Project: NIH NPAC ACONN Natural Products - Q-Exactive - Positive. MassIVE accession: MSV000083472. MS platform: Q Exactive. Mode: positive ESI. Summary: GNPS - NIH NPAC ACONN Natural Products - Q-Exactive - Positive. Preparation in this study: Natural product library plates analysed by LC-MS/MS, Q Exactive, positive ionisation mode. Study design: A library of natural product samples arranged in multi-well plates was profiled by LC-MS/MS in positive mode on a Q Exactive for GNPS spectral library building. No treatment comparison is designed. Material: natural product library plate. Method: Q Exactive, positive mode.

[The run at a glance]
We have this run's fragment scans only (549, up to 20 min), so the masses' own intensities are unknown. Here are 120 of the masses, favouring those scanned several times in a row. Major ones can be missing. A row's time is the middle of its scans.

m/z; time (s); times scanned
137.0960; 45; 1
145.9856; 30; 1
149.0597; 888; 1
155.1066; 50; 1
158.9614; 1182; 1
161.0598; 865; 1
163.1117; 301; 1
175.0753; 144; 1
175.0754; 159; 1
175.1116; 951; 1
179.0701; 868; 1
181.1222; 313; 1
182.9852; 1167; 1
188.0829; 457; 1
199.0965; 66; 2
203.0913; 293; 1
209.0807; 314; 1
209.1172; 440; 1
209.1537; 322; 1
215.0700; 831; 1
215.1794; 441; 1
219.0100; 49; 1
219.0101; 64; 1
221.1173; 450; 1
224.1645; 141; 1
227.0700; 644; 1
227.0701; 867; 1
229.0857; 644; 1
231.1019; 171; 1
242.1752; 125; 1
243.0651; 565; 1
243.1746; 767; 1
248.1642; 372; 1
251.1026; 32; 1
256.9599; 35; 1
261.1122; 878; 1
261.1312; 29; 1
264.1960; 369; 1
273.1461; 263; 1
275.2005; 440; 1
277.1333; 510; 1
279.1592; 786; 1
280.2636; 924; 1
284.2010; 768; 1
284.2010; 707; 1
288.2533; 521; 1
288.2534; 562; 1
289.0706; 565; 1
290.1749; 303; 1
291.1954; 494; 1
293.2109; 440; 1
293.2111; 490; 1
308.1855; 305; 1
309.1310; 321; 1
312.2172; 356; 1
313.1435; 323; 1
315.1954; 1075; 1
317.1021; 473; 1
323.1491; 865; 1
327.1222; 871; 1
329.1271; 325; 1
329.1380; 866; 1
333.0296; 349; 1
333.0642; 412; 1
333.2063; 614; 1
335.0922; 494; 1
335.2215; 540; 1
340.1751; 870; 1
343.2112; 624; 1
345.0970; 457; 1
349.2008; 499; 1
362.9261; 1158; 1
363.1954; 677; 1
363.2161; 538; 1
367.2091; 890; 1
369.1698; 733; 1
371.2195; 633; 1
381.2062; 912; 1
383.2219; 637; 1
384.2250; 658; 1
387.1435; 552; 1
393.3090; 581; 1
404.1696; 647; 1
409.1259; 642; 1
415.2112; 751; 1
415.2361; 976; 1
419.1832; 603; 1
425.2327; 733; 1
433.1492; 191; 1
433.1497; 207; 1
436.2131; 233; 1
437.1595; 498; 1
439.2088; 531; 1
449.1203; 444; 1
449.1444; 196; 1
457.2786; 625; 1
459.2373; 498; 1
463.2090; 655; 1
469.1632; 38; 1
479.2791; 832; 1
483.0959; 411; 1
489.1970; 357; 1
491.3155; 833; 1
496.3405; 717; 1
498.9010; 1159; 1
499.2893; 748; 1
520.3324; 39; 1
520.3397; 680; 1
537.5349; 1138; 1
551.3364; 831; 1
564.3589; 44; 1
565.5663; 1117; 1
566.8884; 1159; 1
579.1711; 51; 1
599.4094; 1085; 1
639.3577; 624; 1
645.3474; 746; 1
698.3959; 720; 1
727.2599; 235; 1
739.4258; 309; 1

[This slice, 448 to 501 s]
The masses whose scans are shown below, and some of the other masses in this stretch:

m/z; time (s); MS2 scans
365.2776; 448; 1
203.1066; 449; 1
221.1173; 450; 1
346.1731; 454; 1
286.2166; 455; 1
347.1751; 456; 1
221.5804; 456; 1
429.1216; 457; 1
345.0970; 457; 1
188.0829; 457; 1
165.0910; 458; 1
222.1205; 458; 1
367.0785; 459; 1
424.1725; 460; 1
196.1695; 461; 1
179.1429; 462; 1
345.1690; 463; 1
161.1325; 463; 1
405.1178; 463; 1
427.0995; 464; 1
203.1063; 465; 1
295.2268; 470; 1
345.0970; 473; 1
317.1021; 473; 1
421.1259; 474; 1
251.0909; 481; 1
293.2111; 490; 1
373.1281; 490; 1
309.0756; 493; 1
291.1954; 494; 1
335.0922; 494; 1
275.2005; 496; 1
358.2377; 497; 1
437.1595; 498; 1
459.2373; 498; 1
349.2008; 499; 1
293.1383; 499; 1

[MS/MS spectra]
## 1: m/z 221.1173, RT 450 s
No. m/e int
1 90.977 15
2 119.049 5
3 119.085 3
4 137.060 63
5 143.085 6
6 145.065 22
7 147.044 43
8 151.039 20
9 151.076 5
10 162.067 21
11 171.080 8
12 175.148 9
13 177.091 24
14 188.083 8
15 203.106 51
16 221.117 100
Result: The ion is C13H17O3+. Confidence 0.99.
Peaks:
119.049: C8H7O+
119.085: C9H11+
137.060: C8H9O2+ (loss of C5H8O)
143.085: C11H11+ (loss of C2H6O3)
145.065: C10H9O+ (loss of C3H8O2)
147.044: C9H7O2+ (loss of C4H10O)
151.039: C8H7O3+ (loss of C5H10)
151.076: C9H11O2+ (loss of C4H6O)
162.067: C10H10O2+•
171.080: C12H11O+
177.091: C11H13O2+ (loss of C2H4O)
188.083: C12H12O2+•
203.106: C13H15O2+ (loss of H2O)
221.117: precursor

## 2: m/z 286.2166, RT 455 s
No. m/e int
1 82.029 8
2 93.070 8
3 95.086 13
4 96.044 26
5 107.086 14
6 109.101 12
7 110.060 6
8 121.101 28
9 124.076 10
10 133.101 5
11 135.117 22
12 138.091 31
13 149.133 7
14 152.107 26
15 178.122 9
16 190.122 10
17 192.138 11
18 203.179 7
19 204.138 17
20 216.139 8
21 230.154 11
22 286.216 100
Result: The ion is C19H28NO+. Confidence 0.98.
Peaks:
82.029: C4H4NO+
93.070: C7H9+
95.086: C7H11+
96.044: C5H6NO+
107.086: C8H11+
109.101: C8H13+
110.060: C6H8NO+
121.101: C9H13+
124.076: C7H10NO+
133.101: C10H13+
135.117: C10H15+
138.091: C8H12NO+
149.133: C11H17+
152.107: C9H14NO+
178.122: C11H16NO+
190.122: C12H16NO+ (loss of C7H12)
192.138: C12H18NO+ (loss of C7H10)
203.179: C15H23+ (loss of C4H5NO)
204.138: C13H18NO+ (loss of C6H10)
216.139: C14H18NO+ (loss of C5H10)
230.154: C15H20NO+ (loss of C4H8)
286.216: precursor

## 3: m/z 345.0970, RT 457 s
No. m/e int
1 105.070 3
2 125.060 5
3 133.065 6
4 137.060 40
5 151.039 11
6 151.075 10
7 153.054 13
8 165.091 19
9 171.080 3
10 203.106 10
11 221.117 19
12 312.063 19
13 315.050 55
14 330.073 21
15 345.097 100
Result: Tentative: Nevadensin (C18H16O7, [M+H]+), Oc1c(OC)c(O)c(OC)c2oc(-c3ccc(OC)cc3)cc(=O)c12, or a close isomer.
Peaks:
137.060: C8H9O2+
151.075: C9H11O2+
153.054: C8H9O3+
165.091: C10H13O2+
312.063: C17H12O6+•
315.050: C16H11O7+ (loss of C2H6)
330.073: C17H14O7+•
345.097: precursor

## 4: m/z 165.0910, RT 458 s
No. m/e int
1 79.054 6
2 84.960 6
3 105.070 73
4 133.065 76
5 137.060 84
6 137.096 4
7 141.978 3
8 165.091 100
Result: Level 2: Isoeugenol | C10H12O2 | [M+H]+ | CC=Cc1ccc(O)c(OC)c1 Regioisomers cannot be ruled out by MS2.
Peaks:
105.070: C8H9+ (loss of C2H4O2)
133.065: C9H9O+ (loss of CH4O)
137.060: C8H9O2+ (loss of C2H4)
165.091: precursor

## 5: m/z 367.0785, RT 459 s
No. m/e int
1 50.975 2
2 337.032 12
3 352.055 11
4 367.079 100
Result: Elutes with scan 3, and together they fit one molecule, C18H16O7, as [M+H]+ there and [M+Na]+ here. That would make the ion C18H16NaO7+.
Candidates for C18H16O7 [M+Na]+, with the chance of each:
0.38 Pachypodol, COc1cc(O)c2c(=O)c(OC)c(-c3ccc(O)c(OC)c3)oc2c1
0.05 Quercetin 3,5,3'-trimethyl ether, COc1cc(-c2oc3cc(O)cc(OC)c3c(=O)c2OC)ccc1O
0.04 COc1cc(-c2oc3ccc(OC)c(OC)c3c(=O)c2O)ccc1O
0.53 something else
Peaks:
337.032: C16H10NaO7+ (loss of C2H6)
352.055: C17H13NaO7+•
367.079: precursor

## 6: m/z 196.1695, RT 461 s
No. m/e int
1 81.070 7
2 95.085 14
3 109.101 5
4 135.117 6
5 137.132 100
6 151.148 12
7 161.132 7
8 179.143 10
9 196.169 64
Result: The ion is C12H22NO+. Confidence 0.99.
Peaks:
81.070: C6H9+
95.085: C7H11+
109.101: C8H13+ (loss of C4H9NO)
135.117: C10H15+ (loss of C2H7NO)
137.132: C10H17+ (loss of C2H5NO)
151.148: C11H19+ (loss of CH3NO)
161.132: C12H17+ (loss of H2O + NH3)
179.143: C12H19O+ (loss of NH3)
196.169: precursor

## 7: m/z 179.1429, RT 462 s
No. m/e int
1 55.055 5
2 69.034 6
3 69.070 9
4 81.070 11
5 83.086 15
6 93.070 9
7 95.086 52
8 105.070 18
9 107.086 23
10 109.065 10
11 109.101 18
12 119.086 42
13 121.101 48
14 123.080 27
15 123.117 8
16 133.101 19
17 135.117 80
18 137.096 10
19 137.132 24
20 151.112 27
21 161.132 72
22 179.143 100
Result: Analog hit: Dihydrojasmonic Acid | CCCCCC1C(=O)CCC1CC(=O)O | [M+H-2H2O]+ | delta +2.0157 | +H2. That gives C12H19O+. Reads as two more hydrogens (a reduced form). Treat the relationship as a lead only.
Peaks:
55.055: C4H7+
69.034: C4H5O+
69.070: C5H9+
81.070: C6H9+ (loss of C6H10O)
83.086: C6H11+ (loss of C6H8O)
93.070: C7H9+ (loss of C5H10O)
95.086: C7H11+ (loss of C5H8O)
105.070: C8H9+ (loss of C4H10O)
107.086: C8H11+ (loss of C4H8O)
109.065: C7H9O+ (loss of C5H10)
109.101: C8H13+ (loss of C4H6O)
119.086: C9H11+ (loss of C3H8O)
121.101: C9H13+ (loss of C3H6O)
123.080: C8H11O+ (loss of C4H8)
123.117: C9H15+ (loss of C3H4O)
133.101: C10H13+ (loss of C2H6O)
135.117: C10H15+ (loss of C2H4O)
137.096: C9H13O+ (loss of C3H6)
137.132: C10H17+ (loss of C2H2O)
151.112: C10H15O+ (loss of C2H4)
161.132: C12H17+ (loss of H2O)
179.143: precursor

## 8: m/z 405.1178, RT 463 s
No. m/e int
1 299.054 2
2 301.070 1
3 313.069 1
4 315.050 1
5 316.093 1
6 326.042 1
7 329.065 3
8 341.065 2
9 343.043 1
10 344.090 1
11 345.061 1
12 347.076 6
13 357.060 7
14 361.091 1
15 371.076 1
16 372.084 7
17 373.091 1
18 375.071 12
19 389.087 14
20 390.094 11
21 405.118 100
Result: Tentatively 5,3'-Dihydroxy-3,6,7,4',5'-pentamethoxyflavone, COc1cc(-c2oc3cc(OC)c(OC)c(O)c3c(=O)c2OC)cc(O)c1OC or a related isomer (C20H20O9, [M+H]+). Confidence 0.52. Class: Flavonoids.
Peaks:
299.054: C16H11O6+
301.070: C16H13O6+
315.050: C16H11O7+ (loss of C4H10O2)
329.065: C17H13O7+ (loss of C3H8O2)
341.065: C18H13O7+
345.061: C17H13O8+ (loss of C3H8O)
347.076: C17H15O8+ (loss of C3H6O)
357.060: C18H13O8+
361.091: C18H17O8+ (loss of C2H4O)
371.076: C19H15O8+
372.084: C19H16O8+•
373.091: C19H17O8+ (loss of CH4O)
375.071: C18H15O9+ (loss of C2H6)
389.087: C19H17O9+ (loss of CH4)
390.094: C19H18O9+•
405.118: precursor

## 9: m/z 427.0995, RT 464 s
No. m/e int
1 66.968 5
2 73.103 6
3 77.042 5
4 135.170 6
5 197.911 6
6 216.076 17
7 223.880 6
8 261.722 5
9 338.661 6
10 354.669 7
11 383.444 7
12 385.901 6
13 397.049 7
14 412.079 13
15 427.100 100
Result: Appears at about the same time as scan 8, and the two masses fit one molecule, C20H20O9, as [M+H]+ there and [M+Na]+ here. That would make the ion C20H20NaO9+.

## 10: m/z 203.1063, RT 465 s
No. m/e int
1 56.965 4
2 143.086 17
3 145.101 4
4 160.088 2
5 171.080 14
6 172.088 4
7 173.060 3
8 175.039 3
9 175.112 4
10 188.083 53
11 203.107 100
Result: The ion is C13H15O2+. Confidence 1.00.
Peaks:
143.086: C11H11+ (loss of C2H4O2)
145.101: C11H13+ (loss of C2H2O2)
171.080: C12H11O+ (loss of CH4O)
173.060: C11H9O2+ (loss of C2H6)
175.112: C12H15O+ (loss of CO)
188.083: C12H12O2+•
203.107: precursor

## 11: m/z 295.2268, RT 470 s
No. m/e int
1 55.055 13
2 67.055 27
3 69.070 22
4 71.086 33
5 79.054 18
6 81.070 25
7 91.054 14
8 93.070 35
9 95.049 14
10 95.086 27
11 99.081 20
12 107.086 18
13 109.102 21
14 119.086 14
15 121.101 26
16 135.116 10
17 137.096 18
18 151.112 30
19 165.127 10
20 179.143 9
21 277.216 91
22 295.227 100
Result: Ion C18H31O3+, likely [M+H]+ of C18H30O3; structure open. Confidence 0.91.
Peaks:
55.055: C4H7+
67.055: C5H7+
69.070: C5H9+
71.086: C5H11+
79.054: C6H7+
81.070: C6H9+
91.054: C7H7+
93.070: C7H9+
95.049: C6H7O+
95.086: C7H11+
99.081: C6H11O+
107.086: C8H11+
109.102: C8H13+
119.086: C9H11+
121.101: C9H13+
135.116: C10H15+
137.096: C9H13O+
151.112: C10H15O+
165.127: C11H17O+
179.143: C12H19O+
277.216: C18H29O2+ (loss of H2O)
295.227: precursor

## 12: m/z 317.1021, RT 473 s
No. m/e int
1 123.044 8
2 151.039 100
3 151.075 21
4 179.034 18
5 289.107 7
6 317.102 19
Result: Tentatively homoferreirin, COc1ccc(C2COc3cc(O)cc(O)c3C2=O)c(OC)c1 or a related isomer (C17H16O6, [M+H]+). Confidence 0.51.
Candidates for C17H16O6 [M+H]+, with the chance of each:
0.42 homoferreirin, COc1ccc(C2COc3cc(O)cc(O)c3C2=O)c(OC)c1
0.03 COc1ccc(C2COc3cc(O)cc(O)c3C2=O)cc1OC (in silico)
0.55 something else
Peaks:
123.044: C7H7O2+
151.039: C8H7O3+
151.075: C9H11O2+
179.034: C9H7O4+
289.107: C16H17O5+ (loss of CO)
317.102: precursor

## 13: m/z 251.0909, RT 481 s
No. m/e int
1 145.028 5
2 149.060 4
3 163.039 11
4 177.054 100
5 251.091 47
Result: The ion is C13H15O5+. Confidence 1.00. Class: Cinnamic acids and derivatives.
Candidates, with the chance of each:
0.17 COc1cc(C=CC(=O)OCC2CO2)ccc1O as [M+H]+
0.16 1-feruloyl-glycerol, COc1cc(C=CC(=O)OCC(O)CO)ccc1O as [M+H-H2O]+
0.67 something else
Peaks:
145.028: C9H5O2+
149.060: C9H9O2+
163.039: C9H7O3+ (loss of C4H8O2)
177.054: C10H9O3+ (loss of C3H6O2)
251.091: precursor

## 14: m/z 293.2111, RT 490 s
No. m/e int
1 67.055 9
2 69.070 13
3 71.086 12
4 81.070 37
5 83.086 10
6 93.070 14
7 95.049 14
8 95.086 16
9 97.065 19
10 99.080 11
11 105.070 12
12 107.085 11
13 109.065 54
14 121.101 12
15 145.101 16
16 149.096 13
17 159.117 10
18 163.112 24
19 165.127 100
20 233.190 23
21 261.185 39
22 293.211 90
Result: The ion is C18H29O3+. Confidence 0.99.
Peaks:
67.055: C5H7+
69.070: C5H9+
71.086: C5H11+
81.070: C6H9+
83.086: C6H11+
93.070: C7H9+
95.049: C6H7O+
95.086: C7H11+
97.065: C6H9O+
99.080: C6H11O+
105.070: C8H9+
107.085: C8H11+
109.065: C7H9O+
121.101: C9H13+
145.101: C11H13+
149.096: C10H13O+
159.117: C12H15+
163.112: C11H15O+
165.127: C11H17O+
233.190: C16H25O+ (loss of C2H4O2)
261.185: C17H25O2+ (loss of CH4O)
293.211: precursor

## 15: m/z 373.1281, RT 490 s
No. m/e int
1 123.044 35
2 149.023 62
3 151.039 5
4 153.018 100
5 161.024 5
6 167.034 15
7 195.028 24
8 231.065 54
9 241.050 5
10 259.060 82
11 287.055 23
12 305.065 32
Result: The ion is C20H21O7+. Confidence 1.00.
Peaks:
123.044: C7H7O2+
149.023: C8H5O3+
151.039: C8H7O3+
153.018: C7H5O4+
161.024: C9H5O3+
167.034: C8H7O4+
195.028: C9H7O5+
231.065: C13H11O4+
241.050: C14H9O4+
259.060: C14H11O5+
287.055: C15H11O6+ (loss of C5H10O)
305.065: C15H13O7+ (loss of C5H8)

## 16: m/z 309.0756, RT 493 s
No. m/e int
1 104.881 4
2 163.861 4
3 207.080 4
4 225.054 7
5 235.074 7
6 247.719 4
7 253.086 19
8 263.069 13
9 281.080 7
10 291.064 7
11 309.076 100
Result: The ion is C18H13O5+. Confidence 0.99.
Candidates for C18H12O5 [M+H]+, with the chance of each:
0.06 CC12OC1Cc1c(cc(O)c3c1C(=O)c1cccc(O)c1-3)C2=O (in silico)
0.04 1,10,12-trihydroxy-2-methylnaphtho[1,2-c]isochromen-6-one, Cc1ccc2c(c(O)cc3c2oc(=O)c2cccc(O)c23)c1O
0.03 Fluostatin K, CC1(O)C=Cc2c(cc(O)c3c2C(=O)c2cccc(O)c2-3)C1=O
0.87 something else
Peaks:
207.080: C15H11O+
225.054: C14H9O3+ (loss of C4H4O2)
253.086: C16H13O3+ (loss of C2O2)
263.069: C17H11O3+ (loss of CH2O2)
281.080: C17H13O4+ (loss of CO)
309.076: precursor

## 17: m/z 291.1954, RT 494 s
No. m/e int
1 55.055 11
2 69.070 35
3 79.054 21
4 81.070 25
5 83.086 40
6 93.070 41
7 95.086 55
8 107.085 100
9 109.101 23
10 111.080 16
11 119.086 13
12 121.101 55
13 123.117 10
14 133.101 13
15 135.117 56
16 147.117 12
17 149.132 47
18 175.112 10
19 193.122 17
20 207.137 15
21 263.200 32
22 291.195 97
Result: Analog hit: FA 18:3;O | [M+H-H2O]+ | delta +13.9793 | +O -H2. That gives C18H27O3+. Most simply CH2 oxidized to a carbonyl, position undetermined. The formula is firmer than the structure.
Peaks:
55.055: C4H7+
69.070: C5H9+
79.054: C6H7+
81.070: C6H9+
83.086: C6H11+
93.070: C7H9+
95.086: C7H11+
107.085: C8H11+
109.101: C8H13+
111.080: C7H11O+
119.086: C9H11+
121.101: C9H13+
123.117: C9H15+
133.101: C10H13+
135.117: C10H15+
147.117: C11H15+
149.132: C11H17+
175.112: C12H15O+
291.195: precursor

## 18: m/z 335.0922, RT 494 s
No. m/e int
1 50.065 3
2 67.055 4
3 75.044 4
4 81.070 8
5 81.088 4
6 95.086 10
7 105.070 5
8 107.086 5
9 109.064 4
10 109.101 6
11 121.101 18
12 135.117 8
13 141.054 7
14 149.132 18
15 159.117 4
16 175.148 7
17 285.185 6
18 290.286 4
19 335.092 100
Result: Ranked ion formulas (unconfirmed): C15H20NaO5S+, score 0.24. Low-mass fragments fit 141.054 C7H9O3+, 121.101 C9H13+, 109.101 C8H13+, 109.064 C7H9O+, 107.086 C8H11+, 105.070 C8H9+, 95.086 C7H11+, 81.070 C6H9+, 75.044 C3H7O2+, 67.055 C5H7+.

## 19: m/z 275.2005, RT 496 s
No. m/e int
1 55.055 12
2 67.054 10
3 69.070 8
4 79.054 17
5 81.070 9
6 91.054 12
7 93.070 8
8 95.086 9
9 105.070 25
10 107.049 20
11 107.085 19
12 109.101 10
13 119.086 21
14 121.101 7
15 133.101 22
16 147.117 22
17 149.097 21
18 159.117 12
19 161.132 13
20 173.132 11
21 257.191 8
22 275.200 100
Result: The ion is C18H27O2+. Confidence 1.00.
Peaks:
55.055: C4H7+
67.054: C5H7+
69.070: C5H9+
79.054: C6H7+
81.070: C6H9+
91.054: C7H7+
93.070: C7H9+
95.086: C7H11+
105.070: C8H9+
107.049: C7H7O+
107.085: C8H11+
109.101: C8H13+
119.086: C9H11+
121.101: C9H13+
133.101: C10H13+
147.117: C11H15+
149.097: C10H13O+
159.117: C12H15+
161.132: C12H17+
173.132: C13H17+
257.191: C18H25O+ (loss of H2O)
275.200: precursor

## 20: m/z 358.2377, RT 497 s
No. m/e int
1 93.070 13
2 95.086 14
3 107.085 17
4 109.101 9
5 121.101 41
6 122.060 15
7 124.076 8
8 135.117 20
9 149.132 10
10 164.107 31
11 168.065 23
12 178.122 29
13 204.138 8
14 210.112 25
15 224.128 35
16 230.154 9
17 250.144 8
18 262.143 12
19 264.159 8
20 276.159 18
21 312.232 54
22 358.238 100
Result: The ion is C22H32NO3+. Confidence 0.99.
Peaks:
93.070: C7H9+
95.086: C7H11+
107.085: C8H11+
109.101: C8H13+
121.101: C9H13+
122.060: C7H8NO+
124.076: C7H10NO+
135.117: C10H15+
149.132: C11H17+
164.107: C10H14NO+
168.065: C8H10NO3+
178.122: C11H16NO+
204.138: C13H18NO+
210.112: C11H16NO3+
224.128: C12H18NO3+
230.154: C15H20NO+
250.144: C14H20NO3+
262.143: C15H20NO3+ (loss of C7H12)
264.159: C15H22NO3+ (loss of C7H10)
276.159: C16H22NO3+ (loss of C6H10)
312.232: C21H30NO+ (loss of CH2O2)
358.238: precursor

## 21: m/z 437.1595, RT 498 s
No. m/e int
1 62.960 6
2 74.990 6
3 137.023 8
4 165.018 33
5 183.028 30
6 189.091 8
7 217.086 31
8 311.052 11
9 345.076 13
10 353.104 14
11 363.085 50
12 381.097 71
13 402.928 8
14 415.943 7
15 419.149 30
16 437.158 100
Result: The ion is C25H25O7+. Confidence 0.99.
Peaks:
137.023: C7H5O3+
165.018: C8H5O4+
183.028: C8H7O5+
189.091: C12H13O2+
217.086: C13H13O3+
363.085: C21H15O6+ (loss of C4H10O)
381.097: C21H17O7+ (loss of C4H8)
419.149: C25H23O6+ (loss of H2O)
437.158: precursor

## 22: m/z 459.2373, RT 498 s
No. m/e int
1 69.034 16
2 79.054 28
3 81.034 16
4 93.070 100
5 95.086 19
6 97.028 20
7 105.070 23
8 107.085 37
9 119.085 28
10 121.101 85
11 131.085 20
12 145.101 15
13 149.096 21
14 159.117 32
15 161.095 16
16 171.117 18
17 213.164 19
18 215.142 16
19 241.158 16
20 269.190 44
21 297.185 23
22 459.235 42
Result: The ion is C26H35O7+. Confidence 0.96.
Peaks:
69.034: C4H5O+
79.054: C6H7+
81.034: C5H5O+
93.070: C7H9+
95.086: C7H11+
97.028: C5H5O2+
105.070: C8H9+
107.085: C8H11+
119.085: C9H11+
121.101: C9H13+
131.085: C10H11+
145.101: C11H13+
149.096: C10H13O+
159.117: C12H15+
161.095: C11H13O+
171.117: C13H15+
213.164: C16H21+
215.142: C15H19O+
269.190: C19H25O+
297.185: C20H25O2+
459.235: precursor

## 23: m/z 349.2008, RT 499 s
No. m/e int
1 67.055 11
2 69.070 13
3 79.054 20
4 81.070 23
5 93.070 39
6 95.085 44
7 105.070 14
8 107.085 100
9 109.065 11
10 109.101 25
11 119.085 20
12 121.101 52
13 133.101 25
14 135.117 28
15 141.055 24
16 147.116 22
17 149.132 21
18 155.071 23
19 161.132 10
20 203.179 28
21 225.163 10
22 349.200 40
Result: Best formula C20H28O5 as [M+H]+; not identified further.
Peaks:
67.055: C5H7+
69.070: C5H9+
79.054: C6H7+
81.070: C6H9+
93.070: C7H9+
95.085: C7H11+
105.070: C8H9+
107.085: C8H11+
109.065: C7H9O+
109.101: C8H13+
119.085: C9H11+
121.101: C9H13+
133.101: C10H13+
135.117: C10H15+
141.055: C7H9O3+
147.116: C11H15+
149.132: C11H17+
155.071: C8H11O3+
161.132: C12H17+
203.179: C15H23+
225.163: C17H21+
349.200: precursor

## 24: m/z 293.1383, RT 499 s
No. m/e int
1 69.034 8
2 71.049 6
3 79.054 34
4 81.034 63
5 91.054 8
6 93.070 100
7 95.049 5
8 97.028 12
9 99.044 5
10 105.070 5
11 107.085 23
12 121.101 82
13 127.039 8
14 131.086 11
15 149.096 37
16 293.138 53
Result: The ion is C16H21O5+. Confidence 0.99.
Peaks:
69.034: C4H5O+
71.049: C4H7O+
79.054: C6H7+
81.034: C5H5O+
91.054: C7H7+
93.070: C7H9+
95.049: C6H7O+
97.028: C5H5O2+
99.044: C5H7O2+
105.070: C8H9+
107.085: C8H11+
121.101: C9H13+
127.039: C6H7O3+
131.086: C10H11+
149.096: C10H13O+
293.138: precursor

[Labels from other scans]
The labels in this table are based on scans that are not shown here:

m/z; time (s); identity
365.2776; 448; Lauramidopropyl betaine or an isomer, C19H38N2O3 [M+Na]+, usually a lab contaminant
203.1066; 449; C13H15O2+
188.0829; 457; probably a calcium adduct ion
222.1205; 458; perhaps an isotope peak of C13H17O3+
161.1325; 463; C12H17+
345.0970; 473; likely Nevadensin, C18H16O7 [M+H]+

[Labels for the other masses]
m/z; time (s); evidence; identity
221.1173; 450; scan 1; C13H17O3+
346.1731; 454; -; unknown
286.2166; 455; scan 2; C19H28NO+
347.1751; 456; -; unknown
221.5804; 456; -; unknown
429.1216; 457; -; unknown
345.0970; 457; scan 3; tentatively Nevadensin or an isomer, C18H16O7 [M+H]+
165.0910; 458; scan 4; putatively Isoeugenol, C10H12O2 [M+H]+
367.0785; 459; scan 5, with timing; probably [M+Na]+ of the molecule that gives 345.0970 (tentatively Nevadensin or an isomer)
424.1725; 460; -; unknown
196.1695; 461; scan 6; C12H22NO+
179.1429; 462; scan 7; C12H19O+
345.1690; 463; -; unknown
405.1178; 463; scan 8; tentatively 5,3'-Dihydroxy-3,6,7,4',5'-pentamethoxyflavone or an isomer, C20H20O9 [M+H]+
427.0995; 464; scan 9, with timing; probably [M+Na]+ of the molecule that gives 405.1178 (C20H20O9)
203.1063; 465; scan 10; C13H15O2+
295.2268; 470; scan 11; probably C18H30O3 [M+H]+
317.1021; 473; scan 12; tentatively homoferreirin or an isomer, C17H16O6 [M+H]+
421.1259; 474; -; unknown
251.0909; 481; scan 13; C13H15O5+
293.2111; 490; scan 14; C18H29O3+
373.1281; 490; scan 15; C20H21O7+
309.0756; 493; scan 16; C18H13O5+
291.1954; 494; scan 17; C18H27O3+
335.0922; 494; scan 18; unknown
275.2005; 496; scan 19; C18H27O2+
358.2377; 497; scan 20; C22H32NO3+
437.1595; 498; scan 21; C25H25O7+
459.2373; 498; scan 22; C26H35O7+
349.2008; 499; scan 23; probably C20H28O5 [M+H]+
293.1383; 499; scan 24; C16H21O5+

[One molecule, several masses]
- At 457 s, 2 masses probably come from one molecule, tentatively Nevadensin or an isomer (C18H16O7): 345.0970 [M+H]+ and 367.0785 [M+Na]+.
- At 463 s, 2 masses probably come from one molecule, tentatively 5,3'-Dihydroxy-3,6,7,4',5'-pentamethoxyflavone or an isomer (C20H20O9): 405.1178 [M+H]+ and 427.0995 [M+Na]+.